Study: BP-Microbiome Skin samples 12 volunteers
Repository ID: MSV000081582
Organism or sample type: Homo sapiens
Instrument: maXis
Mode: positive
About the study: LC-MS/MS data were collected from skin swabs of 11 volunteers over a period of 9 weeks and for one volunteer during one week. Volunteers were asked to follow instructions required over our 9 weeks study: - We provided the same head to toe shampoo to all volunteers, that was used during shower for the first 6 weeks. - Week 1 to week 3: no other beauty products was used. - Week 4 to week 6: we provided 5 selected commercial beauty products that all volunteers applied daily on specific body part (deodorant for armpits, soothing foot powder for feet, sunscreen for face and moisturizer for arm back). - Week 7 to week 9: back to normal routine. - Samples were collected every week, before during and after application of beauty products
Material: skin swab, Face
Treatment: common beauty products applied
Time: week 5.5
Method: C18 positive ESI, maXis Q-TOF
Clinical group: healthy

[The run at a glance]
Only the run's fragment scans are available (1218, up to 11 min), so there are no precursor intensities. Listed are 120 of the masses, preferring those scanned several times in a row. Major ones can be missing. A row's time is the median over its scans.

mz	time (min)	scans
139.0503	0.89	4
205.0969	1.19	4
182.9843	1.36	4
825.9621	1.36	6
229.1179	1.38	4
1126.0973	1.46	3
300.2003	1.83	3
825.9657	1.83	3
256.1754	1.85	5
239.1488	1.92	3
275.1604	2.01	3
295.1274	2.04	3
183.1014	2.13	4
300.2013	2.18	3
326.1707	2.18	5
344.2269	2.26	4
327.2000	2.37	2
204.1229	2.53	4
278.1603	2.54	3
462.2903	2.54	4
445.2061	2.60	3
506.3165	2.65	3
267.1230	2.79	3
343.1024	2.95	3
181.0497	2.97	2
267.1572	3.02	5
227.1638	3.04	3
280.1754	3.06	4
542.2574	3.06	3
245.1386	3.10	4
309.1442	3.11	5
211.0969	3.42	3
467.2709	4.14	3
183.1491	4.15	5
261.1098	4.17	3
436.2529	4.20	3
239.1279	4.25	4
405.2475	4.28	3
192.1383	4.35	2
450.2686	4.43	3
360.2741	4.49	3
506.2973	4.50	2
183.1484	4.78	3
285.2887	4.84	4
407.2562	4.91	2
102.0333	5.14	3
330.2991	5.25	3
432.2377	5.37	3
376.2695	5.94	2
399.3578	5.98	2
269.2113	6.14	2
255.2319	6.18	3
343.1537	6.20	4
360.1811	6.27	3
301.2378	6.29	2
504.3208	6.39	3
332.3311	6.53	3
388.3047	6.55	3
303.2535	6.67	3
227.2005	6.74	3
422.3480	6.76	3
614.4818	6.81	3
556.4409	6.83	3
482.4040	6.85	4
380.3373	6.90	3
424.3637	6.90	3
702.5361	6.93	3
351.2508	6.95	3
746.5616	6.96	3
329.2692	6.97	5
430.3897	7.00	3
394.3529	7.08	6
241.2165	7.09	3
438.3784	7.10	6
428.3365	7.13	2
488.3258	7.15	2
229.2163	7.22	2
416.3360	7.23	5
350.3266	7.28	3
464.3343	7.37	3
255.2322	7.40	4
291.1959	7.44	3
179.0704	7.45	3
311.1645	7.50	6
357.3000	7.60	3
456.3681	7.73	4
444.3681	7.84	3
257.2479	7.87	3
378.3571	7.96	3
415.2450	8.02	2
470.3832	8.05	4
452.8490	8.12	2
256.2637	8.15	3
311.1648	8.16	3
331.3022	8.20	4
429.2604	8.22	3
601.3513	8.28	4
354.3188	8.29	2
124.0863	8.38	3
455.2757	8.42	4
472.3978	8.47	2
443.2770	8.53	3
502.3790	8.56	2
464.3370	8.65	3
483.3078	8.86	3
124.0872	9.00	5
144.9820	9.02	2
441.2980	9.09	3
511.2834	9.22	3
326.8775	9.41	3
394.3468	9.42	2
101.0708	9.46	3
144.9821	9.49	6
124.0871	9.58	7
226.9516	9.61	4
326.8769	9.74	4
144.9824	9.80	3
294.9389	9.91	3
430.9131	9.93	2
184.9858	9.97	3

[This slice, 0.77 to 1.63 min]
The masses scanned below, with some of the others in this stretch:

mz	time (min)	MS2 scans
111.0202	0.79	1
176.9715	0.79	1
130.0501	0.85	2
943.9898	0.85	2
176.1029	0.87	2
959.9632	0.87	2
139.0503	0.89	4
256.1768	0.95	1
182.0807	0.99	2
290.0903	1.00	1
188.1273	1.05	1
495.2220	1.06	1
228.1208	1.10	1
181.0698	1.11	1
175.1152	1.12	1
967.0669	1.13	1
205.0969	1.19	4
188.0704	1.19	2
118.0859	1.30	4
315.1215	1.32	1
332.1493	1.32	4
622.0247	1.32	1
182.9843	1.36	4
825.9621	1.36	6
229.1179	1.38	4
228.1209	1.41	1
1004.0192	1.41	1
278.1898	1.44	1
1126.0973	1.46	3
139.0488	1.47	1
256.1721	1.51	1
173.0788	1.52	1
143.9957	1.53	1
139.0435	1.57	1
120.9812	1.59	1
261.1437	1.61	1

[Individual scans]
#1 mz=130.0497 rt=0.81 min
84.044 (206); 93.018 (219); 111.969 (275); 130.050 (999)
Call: Ion C5H8NO3+, likely [M+H]+ of C5H7NO3; structure open.

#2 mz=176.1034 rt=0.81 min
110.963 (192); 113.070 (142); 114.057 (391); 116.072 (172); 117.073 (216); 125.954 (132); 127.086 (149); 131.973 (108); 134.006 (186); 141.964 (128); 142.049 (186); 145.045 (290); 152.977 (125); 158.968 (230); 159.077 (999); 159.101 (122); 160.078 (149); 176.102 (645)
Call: Ion C6H14N3O3+, likely [M+H]+ of C6H13N3O3; structure open.

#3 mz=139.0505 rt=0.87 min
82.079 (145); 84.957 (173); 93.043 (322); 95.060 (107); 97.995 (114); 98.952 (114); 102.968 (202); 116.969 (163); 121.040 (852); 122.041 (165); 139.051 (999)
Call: Ion C6H7N2O2+, likely [M+H]+ of C6H6N2O2; structure open.
Peak formulas, by exact mass: 139.051: C6H7N2O2+ (precursor); 121.040: C6H5N2O+; 95.060: C5H7N2+; 93.043: C5H5N2+

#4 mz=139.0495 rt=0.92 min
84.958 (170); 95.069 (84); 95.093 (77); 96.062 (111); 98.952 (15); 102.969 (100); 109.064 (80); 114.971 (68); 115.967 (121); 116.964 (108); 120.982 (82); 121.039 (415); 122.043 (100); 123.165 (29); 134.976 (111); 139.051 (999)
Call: Ion formula probably C6H7N2O2+.

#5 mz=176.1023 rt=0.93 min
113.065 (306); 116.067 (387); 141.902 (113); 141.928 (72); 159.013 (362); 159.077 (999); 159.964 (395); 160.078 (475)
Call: Ion formula C6H14N3O3+; adduct and structure open. A better scan would help confirm this. Much of the strong signal is not assigned to this ion.

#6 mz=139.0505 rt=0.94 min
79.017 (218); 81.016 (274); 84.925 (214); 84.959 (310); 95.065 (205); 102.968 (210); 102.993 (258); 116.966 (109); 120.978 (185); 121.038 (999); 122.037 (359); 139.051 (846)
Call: Ion formula C6H7N2O2+; adduct and structure open. A better scan would help confirm this.

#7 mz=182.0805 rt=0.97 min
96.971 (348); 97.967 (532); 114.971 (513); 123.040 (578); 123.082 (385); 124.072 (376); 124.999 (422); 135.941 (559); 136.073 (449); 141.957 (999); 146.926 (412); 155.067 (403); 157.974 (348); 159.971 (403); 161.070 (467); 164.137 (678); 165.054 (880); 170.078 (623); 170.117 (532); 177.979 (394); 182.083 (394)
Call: Ion formula probably C9H12NO3+. Much of the strong signal is not assigned to this ion.

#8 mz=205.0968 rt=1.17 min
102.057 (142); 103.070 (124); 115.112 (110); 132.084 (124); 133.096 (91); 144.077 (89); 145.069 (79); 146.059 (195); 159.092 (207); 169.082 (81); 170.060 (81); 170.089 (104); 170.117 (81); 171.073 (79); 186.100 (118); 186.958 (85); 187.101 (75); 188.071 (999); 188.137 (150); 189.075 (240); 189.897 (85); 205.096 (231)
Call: Ion C11H13N2O2+, likely [M+H]+ of C11H12N2O2; structure open.
Candidates for C11H12N2O2 [M+H]+, with the chance of each: Tryptophan, NC(Cc1c[nH]c2ccccc12)C(=O)O 0.22; something else 0.78
Peak formulas, by exact mass: 205.096: C11H13N2O2+ (precursor); 188.071: C11H10NO2+; 170.060: C11H8NO+; 159.092: C10H11N2+; 146.059: C9H8NO+

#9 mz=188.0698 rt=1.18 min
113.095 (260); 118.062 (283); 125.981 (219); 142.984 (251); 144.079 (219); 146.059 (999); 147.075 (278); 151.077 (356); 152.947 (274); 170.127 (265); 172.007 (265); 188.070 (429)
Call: Elutes with scan 8, and the two masses fit one molecule, C11H12N2O2, as [M+H]+ there and [M+H-NH3]+ here. That would make the ion C11H10NO2+.

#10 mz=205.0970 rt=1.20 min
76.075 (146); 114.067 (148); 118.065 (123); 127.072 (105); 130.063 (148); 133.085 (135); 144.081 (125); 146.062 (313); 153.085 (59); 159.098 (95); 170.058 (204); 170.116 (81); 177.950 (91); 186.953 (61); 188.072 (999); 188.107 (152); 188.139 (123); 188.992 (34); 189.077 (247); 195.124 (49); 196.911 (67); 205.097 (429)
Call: [M+H]+ of C11H12N2O2; best candidate, uncertain: 2-(1H-indol-3-ylmethylamino)acetic acid, O=C(O)CNCc1c[nH]c2ccccc12.
Candidates for C11H12N2O2 [M+H]+, with the chance of each: 2-(1H-indol-3-ylmethylamino)acetic acid, O=C(O)CNCc1c[nH]c2ccccc12 0.57; Tryptophan, NC(Cc1c[nH]c2ccccc12)C(=O)O 0.08; something else 0.35
Peak formulas, by exact mass: 205.097: C11H13N2O2+ (precursor); 188.072: C11H10NO2+; 144.081: C10H10N+; 118.065: C8H8N+

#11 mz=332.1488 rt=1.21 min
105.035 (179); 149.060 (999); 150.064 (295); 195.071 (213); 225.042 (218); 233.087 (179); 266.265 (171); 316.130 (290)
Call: Ion C18H22NO5+, likely [M+NH4]+ of C18H18O5; structure open. A better scan would help confirm this.
Candidates for C18H18O5 [M+NH4]+, with the chance of each: Diethylene glycol dibenzoate, O=C(OCCOCCOC(=O)c1ccccc1)c1ccccc1 0.32; something else 0.68
Peak formulas, by exact mass: 149.060: C9H9O2+; 105.035: C7H5O+

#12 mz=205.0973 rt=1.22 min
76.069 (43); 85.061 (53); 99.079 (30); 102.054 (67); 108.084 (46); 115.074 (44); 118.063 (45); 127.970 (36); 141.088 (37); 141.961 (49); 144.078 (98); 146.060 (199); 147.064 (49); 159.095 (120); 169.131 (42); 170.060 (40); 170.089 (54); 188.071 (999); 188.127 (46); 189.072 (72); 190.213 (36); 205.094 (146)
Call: [M+H]+ of C11H12N2O2, probably Tryptophan, NC(Cc1c[nH]c2ccccc12)C(=O)O. Likely class: Indoles and derivatives. A better scan would help confirm this.
Candidates for C11H12N2O2 [M+H]+, with the chance of each: Tryptophan, NC(Cc1c[nH]c2ccccc12)C(=O)O 0.87; something else 0.13
Peak formulas, by exact mass: 188.071: C11H10NO2+; 170.060: C11H8NO+; 146.060: C9H8NO+; 102.054: C4H8NO2+

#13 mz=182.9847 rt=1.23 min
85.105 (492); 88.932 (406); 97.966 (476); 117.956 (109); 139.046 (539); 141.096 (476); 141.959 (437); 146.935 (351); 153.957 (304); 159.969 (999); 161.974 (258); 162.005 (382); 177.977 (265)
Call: Reads as inorganic or metal-containing ion. A better scan would help confirm this.

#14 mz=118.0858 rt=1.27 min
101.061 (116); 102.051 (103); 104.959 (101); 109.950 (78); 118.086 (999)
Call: Ion formula probably C5H12NO2+. A better scan would help confirm this.

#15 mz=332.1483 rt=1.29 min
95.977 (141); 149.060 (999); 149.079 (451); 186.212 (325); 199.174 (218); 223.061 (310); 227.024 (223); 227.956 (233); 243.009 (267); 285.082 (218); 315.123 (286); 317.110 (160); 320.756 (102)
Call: Ion formula probably C18H22NO5+. A better scan would help confirm this.
Candidates for C18H18O5 [M+NH4]+, with the chance of each: Diethylene glycol dibenzoate, O=C(OCCOCCOC(=O)c1ccccc1)c1ccccc1 0.27; something else 0.73
Peak formulas, by exact mass: 315.123: C18H19O5+; 223.061: C11H11O5+; 149.079: C6H13O4+; 149.060: C9H9O2+

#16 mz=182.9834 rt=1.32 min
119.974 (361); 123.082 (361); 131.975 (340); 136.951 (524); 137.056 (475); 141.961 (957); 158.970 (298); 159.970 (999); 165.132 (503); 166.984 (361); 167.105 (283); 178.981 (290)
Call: Reads as inorganic or metal-containing ion. A better scan would help confirm this.

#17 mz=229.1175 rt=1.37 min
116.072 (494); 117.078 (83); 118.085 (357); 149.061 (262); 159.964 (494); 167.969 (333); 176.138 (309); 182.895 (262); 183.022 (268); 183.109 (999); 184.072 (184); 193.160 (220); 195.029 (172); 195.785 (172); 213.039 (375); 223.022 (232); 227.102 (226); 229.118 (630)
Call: Ion formula C10H17N2O4+; adduct and structure open. A better scan would help confirm this.

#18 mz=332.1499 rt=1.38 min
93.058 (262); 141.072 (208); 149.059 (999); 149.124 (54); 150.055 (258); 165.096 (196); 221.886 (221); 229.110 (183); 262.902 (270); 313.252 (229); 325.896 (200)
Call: Ion formula C18H22NO5+; adduct and structure open. A better scan would help confirm this.
Peak formulas, by exact mass: 150.055: C8H8NO2+; 149.059: C9H9O2+

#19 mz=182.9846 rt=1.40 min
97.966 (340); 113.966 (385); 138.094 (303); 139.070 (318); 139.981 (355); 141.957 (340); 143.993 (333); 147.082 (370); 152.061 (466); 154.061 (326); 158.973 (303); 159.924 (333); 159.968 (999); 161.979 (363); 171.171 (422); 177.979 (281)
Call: Reads as inorganic or metal-containing ion. A better scan would help confirm this.

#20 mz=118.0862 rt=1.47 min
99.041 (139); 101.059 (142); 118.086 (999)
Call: Ion formula probably C5H12NO2+.
Peak formulas, by exact mass: 118.086: C5H12NO2+ (precursor); 101.059: C5H9O2+

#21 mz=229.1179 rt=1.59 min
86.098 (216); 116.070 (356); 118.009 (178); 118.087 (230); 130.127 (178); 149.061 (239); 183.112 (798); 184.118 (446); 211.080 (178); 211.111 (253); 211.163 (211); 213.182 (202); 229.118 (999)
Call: Ion formula C10H17N2O4+; adduct and structure open. A better scan would help confirm this.

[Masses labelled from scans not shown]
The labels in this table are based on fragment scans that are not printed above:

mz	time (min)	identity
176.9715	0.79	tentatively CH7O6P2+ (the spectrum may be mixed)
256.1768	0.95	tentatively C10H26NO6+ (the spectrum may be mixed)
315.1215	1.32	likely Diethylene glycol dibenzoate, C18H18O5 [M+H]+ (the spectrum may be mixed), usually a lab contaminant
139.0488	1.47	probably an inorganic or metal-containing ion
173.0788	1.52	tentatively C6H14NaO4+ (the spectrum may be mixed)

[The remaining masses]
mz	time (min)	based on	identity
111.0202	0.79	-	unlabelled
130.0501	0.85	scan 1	probably C5H7NO3 [M+H]+
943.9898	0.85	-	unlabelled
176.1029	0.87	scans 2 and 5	probably C6H13N3O3 [M+H]+
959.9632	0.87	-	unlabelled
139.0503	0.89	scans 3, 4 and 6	probably C6H6N2O2 [M+H]+
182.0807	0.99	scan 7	tentatively C9H12NO3+ (the spectrum may be mixed)
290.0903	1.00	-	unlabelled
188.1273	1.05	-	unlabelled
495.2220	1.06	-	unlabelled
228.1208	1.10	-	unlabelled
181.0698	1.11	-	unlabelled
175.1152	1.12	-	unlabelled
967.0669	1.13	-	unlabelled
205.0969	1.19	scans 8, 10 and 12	likely Tryptophan, C11H12N2O2 [M+H]+
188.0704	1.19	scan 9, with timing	probably [M+H-NH3]+ of the molecule that gives 205.0969 (likely Tryptophan)
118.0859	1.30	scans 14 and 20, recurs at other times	tentatively C5H12NO2+ (perhaps background, or a peak's tail)
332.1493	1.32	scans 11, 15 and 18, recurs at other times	probably C18H18O5 [M+NH4]+ (perhaps background, or a peak's tail)
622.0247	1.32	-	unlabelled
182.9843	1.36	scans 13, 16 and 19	probably an inorganic or metal-containing ion
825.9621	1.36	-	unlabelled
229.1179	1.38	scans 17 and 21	probably C10H17N2O4+
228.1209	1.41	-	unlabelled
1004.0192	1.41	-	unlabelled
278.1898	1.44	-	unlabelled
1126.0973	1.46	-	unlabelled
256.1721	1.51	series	probably a PEG-type polymer or detergent, in a series 44.026 Da apart in neutral mass
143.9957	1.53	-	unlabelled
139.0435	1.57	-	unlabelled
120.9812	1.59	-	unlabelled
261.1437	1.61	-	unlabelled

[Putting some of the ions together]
- At 1.19 min, 2 masses probably come from one molecule, likely Tryptophan (C11H12N2O2): 205.0969 [M+H]+ and 188.0704 [M+H-NH3]+.